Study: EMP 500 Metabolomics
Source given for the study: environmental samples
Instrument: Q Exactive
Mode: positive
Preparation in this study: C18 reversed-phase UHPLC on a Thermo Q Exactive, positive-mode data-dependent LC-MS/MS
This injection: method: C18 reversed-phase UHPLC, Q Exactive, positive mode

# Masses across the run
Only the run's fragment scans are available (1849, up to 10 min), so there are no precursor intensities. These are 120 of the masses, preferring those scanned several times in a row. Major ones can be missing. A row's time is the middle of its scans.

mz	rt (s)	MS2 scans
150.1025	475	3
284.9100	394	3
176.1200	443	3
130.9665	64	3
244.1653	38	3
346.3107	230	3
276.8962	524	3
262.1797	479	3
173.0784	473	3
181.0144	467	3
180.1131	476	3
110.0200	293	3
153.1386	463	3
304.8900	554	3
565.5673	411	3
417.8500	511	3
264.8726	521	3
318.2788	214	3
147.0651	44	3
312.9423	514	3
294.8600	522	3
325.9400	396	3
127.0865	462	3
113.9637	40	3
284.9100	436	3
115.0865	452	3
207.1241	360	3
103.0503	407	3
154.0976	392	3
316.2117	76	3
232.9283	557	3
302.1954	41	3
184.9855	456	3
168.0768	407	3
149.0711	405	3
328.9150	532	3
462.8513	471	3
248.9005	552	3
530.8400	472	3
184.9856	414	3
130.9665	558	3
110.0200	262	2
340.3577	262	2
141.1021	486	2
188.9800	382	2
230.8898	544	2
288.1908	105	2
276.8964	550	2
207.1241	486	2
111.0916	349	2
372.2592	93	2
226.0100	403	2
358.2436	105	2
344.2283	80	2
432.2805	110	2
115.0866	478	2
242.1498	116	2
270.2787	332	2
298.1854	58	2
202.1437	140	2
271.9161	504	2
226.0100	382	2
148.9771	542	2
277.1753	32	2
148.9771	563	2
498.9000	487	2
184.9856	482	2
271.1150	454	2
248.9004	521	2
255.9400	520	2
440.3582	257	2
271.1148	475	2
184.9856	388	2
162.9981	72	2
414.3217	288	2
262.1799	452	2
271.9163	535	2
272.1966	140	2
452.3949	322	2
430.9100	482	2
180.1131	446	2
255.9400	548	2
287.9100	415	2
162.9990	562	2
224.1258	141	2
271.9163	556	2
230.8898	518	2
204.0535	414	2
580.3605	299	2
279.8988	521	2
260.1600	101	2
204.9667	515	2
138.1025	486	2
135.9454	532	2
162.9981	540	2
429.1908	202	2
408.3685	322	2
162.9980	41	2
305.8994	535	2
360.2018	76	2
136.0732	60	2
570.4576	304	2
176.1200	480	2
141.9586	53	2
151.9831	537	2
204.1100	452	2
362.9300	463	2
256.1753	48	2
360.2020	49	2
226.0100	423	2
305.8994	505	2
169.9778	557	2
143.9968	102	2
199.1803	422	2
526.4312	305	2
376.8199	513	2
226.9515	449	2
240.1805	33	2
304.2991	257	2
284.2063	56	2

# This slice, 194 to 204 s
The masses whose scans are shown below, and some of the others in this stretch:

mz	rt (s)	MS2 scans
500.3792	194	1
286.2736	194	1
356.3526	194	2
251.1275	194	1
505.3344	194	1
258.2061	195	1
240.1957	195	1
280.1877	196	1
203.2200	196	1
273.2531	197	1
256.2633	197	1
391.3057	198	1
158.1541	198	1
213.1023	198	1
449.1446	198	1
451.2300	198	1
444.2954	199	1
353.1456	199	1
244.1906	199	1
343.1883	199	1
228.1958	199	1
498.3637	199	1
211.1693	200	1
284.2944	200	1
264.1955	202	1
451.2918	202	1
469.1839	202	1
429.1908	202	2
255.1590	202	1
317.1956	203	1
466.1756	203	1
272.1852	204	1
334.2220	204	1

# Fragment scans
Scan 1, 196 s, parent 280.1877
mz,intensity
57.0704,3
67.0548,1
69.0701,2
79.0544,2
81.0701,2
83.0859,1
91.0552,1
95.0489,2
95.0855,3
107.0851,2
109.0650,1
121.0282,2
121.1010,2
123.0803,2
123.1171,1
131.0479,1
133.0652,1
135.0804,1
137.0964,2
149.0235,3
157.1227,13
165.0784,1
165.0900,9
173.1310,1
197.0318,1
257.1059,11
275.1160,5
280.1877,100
Ion formula C14H27NNaO3+; adduct and structure open. Another ion of the same compound would help confirm this. Estimated probability 0.90.
Assigned peaks: 57.0704 C4H9+; 67.0548 C5H7+; 69.0701 C5H9+; 79.0544 C6H7+; 81.0701 C6H9+; 83.0859 C6H11+; 91.0552 C7H7+; 95.0489 C6H7O+; 95.0855 C7H11+; 107.0851 C8H11+; 109.0650 C7H9O+; 121.1010 C9H13+; 123.0803 C8H11O+; 123.1171 C9H15+; 133.0652 C9H9O+; 135.0804 C9H11O+; 137.0964 C9H13O+; 157.1227 C9H17O2+; 280.1877 C14H27NNaO3+ precursor

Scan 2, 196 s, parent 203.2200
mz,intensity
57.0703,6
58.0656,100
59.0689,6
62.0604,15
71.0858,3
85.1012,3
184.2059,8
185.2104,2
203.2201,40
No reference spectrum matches. No confident formula.

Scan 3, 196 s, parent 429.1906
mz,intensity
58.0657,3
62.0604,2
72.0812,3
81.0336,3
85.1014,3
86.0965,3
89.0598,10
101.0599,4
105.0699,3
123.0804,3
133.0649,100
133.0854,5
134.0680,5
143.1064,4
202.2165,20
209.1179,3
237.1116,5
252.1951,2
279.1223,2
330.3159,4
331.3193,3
Ion formula C24H29O7+; adduct and structure open. Another ion of the same compound would help confirm this. Estimated probability 0.92.
Assigned peaks: 101.0599 C5H9O2+; 133.0649 C9H9O+; 143.1064 C8H15O2+; 237.1116 C13H17O4+

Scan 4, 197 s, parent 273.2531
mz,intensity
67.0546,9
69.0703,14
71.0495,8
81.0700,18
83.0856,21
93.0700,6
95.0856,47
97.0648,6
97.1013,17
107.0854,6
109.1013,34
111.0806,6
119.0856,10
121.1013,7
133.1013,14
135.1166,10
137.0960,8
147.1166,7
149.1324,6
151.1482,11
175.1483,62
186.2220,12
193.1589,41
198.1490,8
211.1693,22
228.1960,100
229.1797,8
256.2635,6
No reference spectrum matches. Tentative formulas, best first: C15H33N2O2+ 0.12. Mass differences fit C2H7N to 228.1960. Fragments with one fitting formula: 97.1013 C7H13+, 83.0856 C6H11+, 71.0495 C4H7O+, 69.0703 C5H9+, 67.0546 C5H7+.

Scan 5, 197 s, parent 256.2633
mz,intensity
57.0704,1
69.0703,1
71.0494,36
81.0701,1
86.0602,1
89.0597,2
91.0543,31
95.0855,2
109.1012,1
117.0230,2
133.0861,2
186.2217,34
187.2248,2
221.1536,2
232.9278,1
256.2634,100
Ion formula C16H34NO+; adduct and structure open. Estimated probability 1.00.
Assigned peaks: 71.0494 C4H7O+; 95.0855 C7H11+; 186.2217 C12H28N+ loss of C4H6O; 256.2634 C16H34NO+ precursor

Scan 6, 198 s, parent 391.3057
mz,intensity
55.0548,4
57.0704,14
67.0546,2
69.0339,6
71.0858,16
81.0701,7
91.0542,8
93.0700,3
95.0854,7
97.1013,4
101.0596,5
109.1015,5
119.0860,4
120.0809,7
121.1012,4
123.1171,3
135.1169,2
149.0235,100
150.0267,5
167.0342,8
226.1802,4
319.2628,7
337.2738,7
Likely formula C21H42O6 ([M+H]+, ion C21H43O6+).

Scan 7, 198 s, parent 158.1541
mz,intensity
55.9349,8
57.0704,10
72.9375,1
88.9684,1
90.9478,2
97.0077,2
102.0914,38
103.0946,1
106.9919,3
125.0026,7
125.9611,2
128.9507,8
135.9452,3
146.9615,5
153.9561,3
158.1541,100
Likely formula C9H19NO ([M+H]+, ion C9H20NO+). Estimated probability 0.89.
Structure candidates for C9H19NO [M+H]+, most likely first: 3-methyl-N-(2-methylpropyl)butanamide, CC(C)CNC(=O)CC(C)C (0.06); N-(2-methylpropyl)pentanamide, CCCCC(=O)NCC(C)C (0.06); N,N-dibutylformamide, CCCCN(C=O)CCCC (0.05); not listed (0.83)
Assigned peaks: 57.0704 C4H9+; 102.0914 C5H12NO+ loss of C4H8; 158.1541 C9H20NO+ precursor

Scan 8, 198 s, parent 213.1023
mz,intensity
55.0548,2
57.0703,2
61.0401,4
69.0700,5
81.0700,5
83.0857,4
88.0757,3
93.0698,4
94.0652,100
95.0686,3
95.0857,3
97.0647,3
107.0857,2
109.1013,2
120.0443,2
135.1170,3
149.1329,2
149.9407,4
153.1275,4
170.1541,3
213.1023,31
Best structure, with high confidence: 1,3-Diphenylurea, O=C(Nc1ccccc1)Nc1ccccc1 (C13H12N2O, [M+H]+). Estimated probability 0.93. Likely class: Benzene and substituted derivatives.
Structure candidates for C13H12N2O [M+H]+, most likely first: 1,3-Diphenylurea, O=C(Nc1ccccc1)Nc1ccccc1 (0.93); not listed (0.07)
Assigned peaks: 69.0700 C5H9+; 81.0700 C6H9+; 94.0652 C6H8N+; 213.1023 C13H13N2O+ precursor

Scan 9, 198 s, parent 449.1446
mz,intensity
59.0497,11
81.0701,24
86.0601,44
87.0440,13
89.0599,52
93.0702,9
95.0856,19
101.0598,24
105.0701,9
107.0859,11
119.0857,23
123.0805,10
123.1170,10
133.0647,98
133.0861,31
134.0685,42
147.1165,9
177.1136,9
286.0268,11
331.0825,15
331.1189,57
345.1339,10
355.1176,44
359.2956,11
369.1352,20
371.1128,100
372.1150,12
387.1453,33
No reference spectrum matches. Tentative formulas, best first: C23H21N4O6+ 0.12. Fragments with one fitting formula: 147.1165 C11H15+, 133.0861 C6H13O3+, 123.1170 C9H15+, 123.0805 C8H11O+, 119.0857 C9H11+, 107.0859 C8H11+, 105.0701 C8H9+, 101.0598 C5H9O2+, 95.0856 C7H11+, 93.0702 C7H9+, 89.0599 C4H9O2+, 87.0440 C4H7O2+, 86.0601 C4H8NO+, 81.0701 C6H9+, 59.0497 C3H7O+.

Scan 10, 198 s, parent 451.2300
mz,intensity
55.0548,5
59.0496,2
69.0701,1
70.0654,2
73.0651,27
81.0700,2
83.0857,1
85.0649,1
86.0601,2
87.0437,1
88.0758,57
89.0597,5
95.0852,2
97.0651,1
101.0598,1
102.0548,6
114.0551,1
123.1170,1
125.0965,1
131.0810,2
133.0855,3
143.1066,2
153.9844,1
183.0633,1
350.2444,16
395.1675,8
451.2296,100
Best ion formula, uncertain: C22H36NaO8+. A better scan would help confirm this.

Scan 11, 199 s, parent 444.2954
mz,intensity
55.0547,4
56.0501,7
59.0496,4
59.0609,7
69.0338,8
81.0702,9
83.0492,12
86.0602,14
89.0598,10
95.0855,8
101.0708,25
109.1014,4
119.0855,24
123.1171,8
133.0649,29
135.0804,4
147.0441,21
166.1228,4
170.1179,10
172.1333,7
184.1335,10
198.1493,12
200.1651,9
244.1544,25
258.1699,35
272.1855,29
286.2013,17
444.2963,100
Best ion formula, uncertain: C23H42NO7+. Estimated probability 0.61.
Assigned peaks: 55.0547 C4H7+; 56.0501 C3H6N+; 59.0496 C3H7O+; 69.0338 C4H5O+; 81.0702 C6H9+; 83.0492 C5H7O+; 86.0602 C4H8NO+; 89.0598 C4H9O2+; 95.0855 C7H11+; 109.1014 C8H13+; 119.0855 C9H11+; 123.1171 C9H15+; 133.0649 C9H9O+; 135.0804 C9H11O+; 147.0441 C9H7O2+; 166.1228 C10H16NO+; 170.1179 C9H16NO2+; 172.1333 C9H18NO2+; 184.1335 C10H18NO2+; 198.1493 C11H20NO2+; 200.1651 C11H22NO2+; 244.1544 C12H22NO4+; 258.1699 C13H24NO4+; 272.1855 C14H26NO4+; 286.2013 C15H28NO4+; 444.2963 C23H42NO7+ precursor

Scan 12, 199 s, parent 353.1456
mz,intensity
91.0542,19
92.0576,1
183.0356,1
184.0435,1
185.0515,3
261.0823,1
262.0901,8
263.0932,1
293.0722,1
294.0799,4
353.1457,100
Best structure, with high confidence: Benzyltriphenylphosphonium, c1ccc(C[P+](c2ccccc2)(c2ccccc2)c2ccccc2)cc1 (C25H22P, [M]+).

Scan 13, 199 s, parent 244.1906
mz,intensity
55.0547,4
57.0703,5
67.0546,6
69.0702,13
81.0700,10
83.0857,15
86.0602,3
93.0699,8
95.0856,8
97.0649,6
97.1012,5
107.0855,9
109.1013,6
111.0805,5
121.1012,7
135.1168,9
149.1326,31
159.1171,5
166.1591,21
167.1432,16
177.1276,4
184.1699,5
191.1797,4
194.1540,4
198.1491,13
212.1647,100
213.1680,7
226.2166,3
Likely formula C13H25NO3 ([M+H]+, ion C13H26NO3+). Estimated probability 0.97. Likely class: Fatty Acyls.
Assigned peaks: 57.0703 C4H9+; 67.0546 C5H7+; 69.0702 C5H9+; 81.0700 C6H9+; 83.0857 C6H11+; 93.0699 C7H9+; 95.0856 C7H11+; 97.0649 C6H9O+; 97.1012 C7H13+; 107.0855 C8H11+; 109.1013 C8H13+; 111.0805 C7H11O+; 121.1012 C9H13+; 135.1168 C10H15+; 149.1326 C11H17+; 159.1171 C12H15+; 166.1591 C11H20N+ loss of C2H6O3; 167.1432 C11H19O+ loss of C2H7NO2; 177.1276 C12H17O+; 184.1699 C11H22NO+ loss of C2H4O2; 194.1540 C12H20NO+; 198.1491 C11H20NO2+ loss of C2H6O; 212.1647 C12H22NO2+ loss of CH4O

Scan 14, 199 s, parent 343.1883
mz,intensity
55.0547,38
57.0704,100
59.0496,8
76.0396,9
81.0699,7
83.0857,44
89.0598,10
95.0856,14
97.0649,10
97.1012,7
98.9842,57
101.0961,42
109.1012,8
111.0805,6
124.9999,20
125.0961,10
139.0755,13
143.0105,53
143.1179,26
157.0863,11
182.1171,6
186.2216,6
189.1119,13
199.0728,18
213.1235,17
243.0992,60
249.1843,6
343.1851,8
Likely formula C14H31O7P ([M+H]+, ion C14H32O7P+). Estimated probability 0.92.
Assigned peaks: 55.0547 C4H7+; 57.0704 C4H9+; 59.0496 C3H7O+; 81.0699 C6H9+; 83.0857 C6H11+; 89.0598 C4H9O2+; 95.0856 C7H11+; 97.0649 C6H9O+; 97.1012 C7H13+; 98.9842 H4O4P+; 101.0961 C6H13O+; 109.1012 C8H13+; 111.0805 C7H11O+; 124.9999 C2H6O4P+; 125.0961 C8H13O+; 139.0755 C8H11O2+; 143.0105 C2H8O5P+; 157.0863 C8H13O3+; 189.1119 C9H17O4+; 199.0728 C6H16O5P+; 243.0992 C8H20O6P+; 343.1851 C14H32O7P+ precursor

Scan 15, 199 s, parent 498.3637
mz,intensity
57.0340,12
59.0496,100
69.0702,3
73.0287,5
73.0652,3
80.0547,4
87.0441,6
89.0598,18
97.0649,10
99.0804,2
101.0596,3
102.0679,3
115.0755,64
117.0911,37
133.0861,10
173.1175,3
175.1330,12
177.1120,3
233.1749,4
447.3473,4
Likely formula C24H48O9 ([M+NH4]+, ion C24H52NO9+). Estimated probability 0.86. Likely class: Organooxygen compounds.
Assigned peaks: 57.0340 C3H5O+; 59.0496 C3H7O+; 73.0287 C3H5O2+; 87.0441 C4H7O2+; 89.0598 C4H9O2+; 97.0649 C6H9O+; 115.0755 C6H11O2+; 117.0911 C6H13O2+; 133.0861 C6H13O3+; 175.1330 C9H19O3+; 233.1749 C12H25O4+

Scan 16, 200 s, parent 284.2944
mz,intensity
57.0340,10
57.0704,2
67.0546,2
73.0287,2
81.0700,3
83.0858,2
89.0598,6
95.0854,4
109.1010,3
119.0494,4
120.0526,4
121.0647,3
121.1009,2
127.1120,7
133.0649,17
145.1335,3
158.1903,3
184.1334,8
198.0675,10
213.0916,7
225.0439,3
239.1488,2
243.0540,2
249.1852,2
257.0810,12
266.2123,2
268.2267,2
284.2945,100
Best ion formula, uncertain: C18H38NO+.

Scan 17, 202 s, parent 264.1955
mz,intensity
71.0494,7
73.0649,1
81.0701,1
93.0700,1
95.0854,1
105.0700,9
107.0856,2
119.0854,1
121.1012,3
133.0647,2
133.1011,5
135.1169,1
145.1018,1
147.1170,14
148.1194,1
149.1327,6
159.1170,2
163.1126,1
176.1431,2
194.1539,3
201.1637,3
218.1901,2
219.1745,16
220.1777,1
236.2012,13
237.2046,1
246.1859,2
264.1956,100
Ion formula C16H26NO2+; adduct and structure open. Estimated probability 0.99.
Assigned peaks: 71.0494 C4H7O+; 73.0649 C4H9O+; 81.0701 C6H9+; 93.0700 C7H9+; 95.0854 C7H11+; 105.0700 C8H9+; 107.0856 C8H11+; 119.0854 C9H11+; 121.1012 C9H13+; 133.0647 C9H9O+; 133.1011 C10H13+; 135.1169 C10H15+; 145.1018 C11H13+; 147.1170 C11H15+; 149.1327 C11H17+; 159.1170 C12H15+; 176.1431 C12H18N+ loss of C4H8O2; 194.1539 C12H20NO+ loss of C4H6O; 201.1637 C15H21+ loss of CH5NO2; 218.1901 C15H24N+ loss of CH2O2; 219.1745 C15H23O+ loss of CH3NO; 236.2012 C15H26NO+ loss of CO; 246.1859 C16H24NO+ loss of H2O; 264.1956 C16H26NO2+ precursor

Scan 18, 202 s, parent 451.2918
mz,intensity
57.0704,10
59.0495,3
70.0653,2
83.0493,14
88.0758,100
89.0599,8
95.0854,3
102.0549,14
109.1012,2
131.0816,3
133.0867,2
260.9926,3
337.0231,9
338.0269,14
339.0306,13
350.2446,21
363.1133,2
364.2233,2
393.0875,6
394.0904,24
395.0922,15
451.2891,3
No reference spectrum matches. No confident formula. Fragments with one fitting formula: 102.0549 C4H8NO2+, 89.0599 C4H9O2+, 88.0758 C4H10NO+, 83.0493 C5H7O+, 57.0704 C4H9+.

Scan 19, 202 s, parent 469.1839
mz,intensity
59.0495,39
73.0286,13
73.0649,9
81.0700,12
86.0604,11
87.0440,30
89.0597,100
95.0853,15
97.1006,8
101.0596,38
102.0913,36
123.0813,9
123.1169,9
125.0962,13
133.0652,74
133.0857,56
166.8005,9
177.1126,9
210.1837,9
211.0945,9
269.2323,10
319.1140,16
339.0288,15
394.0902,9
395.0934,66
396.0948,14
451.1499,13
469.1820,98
Best ion formula, uncertain: C24H30NaO8+. Estimated probability 0.57.
Assigned peaks: 59.0495 C3H7O+; 73.0286 C3H5O2+; 73.0649 C4H9O+; 81.0700 C6H9+; 87.0440 C4H7O2+; 89.0597 C4H9O2+; 95.0853 C7H11+; 97.1006 C7H13+; 101.0596 C5H9O2+; 123.0813 C8H11O+; 123.1169 C9H15+; 125.0962 C8H13O+; 133.0652 C9H9O+; 133.0857 C6H13O3+; 177.1126 C8H17O4+; 211.0945 C9H16NaO4+; 319.1140 C15H20NaO6+; 469.1820 C24H30NaO8+ precursor

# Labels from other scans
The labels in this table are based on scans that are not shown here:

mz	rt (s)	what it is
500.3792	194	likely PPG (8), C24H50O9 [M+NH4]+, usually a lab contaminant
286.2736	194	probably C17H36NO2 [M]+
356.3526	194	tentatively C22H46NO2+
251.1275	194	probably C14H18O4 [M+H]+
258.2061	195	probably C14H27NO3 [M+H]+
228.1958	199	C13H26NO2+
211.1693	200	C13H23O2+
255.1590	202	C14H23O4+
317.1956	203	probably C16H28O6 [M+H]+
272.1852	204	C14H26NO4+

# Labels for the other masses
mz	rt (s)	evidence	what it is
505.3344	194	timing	probably [M+Na]+ of the molecule that gives 500.3792 (likely PPG (8)), usually a lab contaminant
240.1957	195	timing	probably [M+H-H2O]+ of the molecule that gives 258.2061 (C14H27NO3)
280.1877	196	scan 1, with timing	probably [M+Na]+ of the molecule that gives 258.2061 (C14H27NO3)
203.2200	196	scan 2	unknown
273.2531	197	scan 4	unknown
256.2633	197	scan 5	C16H34NO+
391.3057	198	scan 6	probably C21H42O6 [M+H]+
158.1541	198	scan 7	probably C9H19NO [M+H]+
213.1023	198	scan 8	1,3-Diphenylurea, C13H12N2O [M+H]+, usually a lab contaminant
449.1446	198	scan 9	unknown
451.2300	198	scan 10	tentatively C22H36NaO8+
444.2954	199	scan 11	tentatively C23H42NO7+
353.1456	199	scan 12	likely Benzyltriphenylphosphonium, C25H22P [M]+, usually a lab contaminant
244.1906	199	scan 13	probably C13H25NO3 [M+H]+
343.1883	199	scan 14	probably C14H31O7P [M+H]+
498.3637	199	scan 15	probably C24H48O9 [M+NH4]+
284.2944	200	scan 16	tentatively C18H38NO+
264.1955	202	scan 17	C16H26NO2+
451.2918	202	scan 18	unknown
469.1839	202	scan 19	tentatively C24H30NaO8+
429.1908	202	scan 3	probably C24H29O7+
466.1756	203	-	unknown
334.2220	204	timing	probably [M+NH4]+ of the molecule that gives 317.1956 (C16H28O6)

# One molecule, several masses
- At 194 s, 2 masses probably come from one molecule, likely PPG (8) (C24H50O9), usually a lab contaminant: 500.3792 [M+NH4]+ and 505.3344 [M+Na]+.
- At 195 s, 3 masses probably come from one molecule, C14H27NO3: 258.2061 [M+H]+, 280.1877 [M+Na]+ and 240.1957 [M+H-H2O]+.
- At 203 s, 2 masses probably come from one molecule, C16H28O6: 317.1956 [M+H]+ and 334.2220 [M+NH4]+.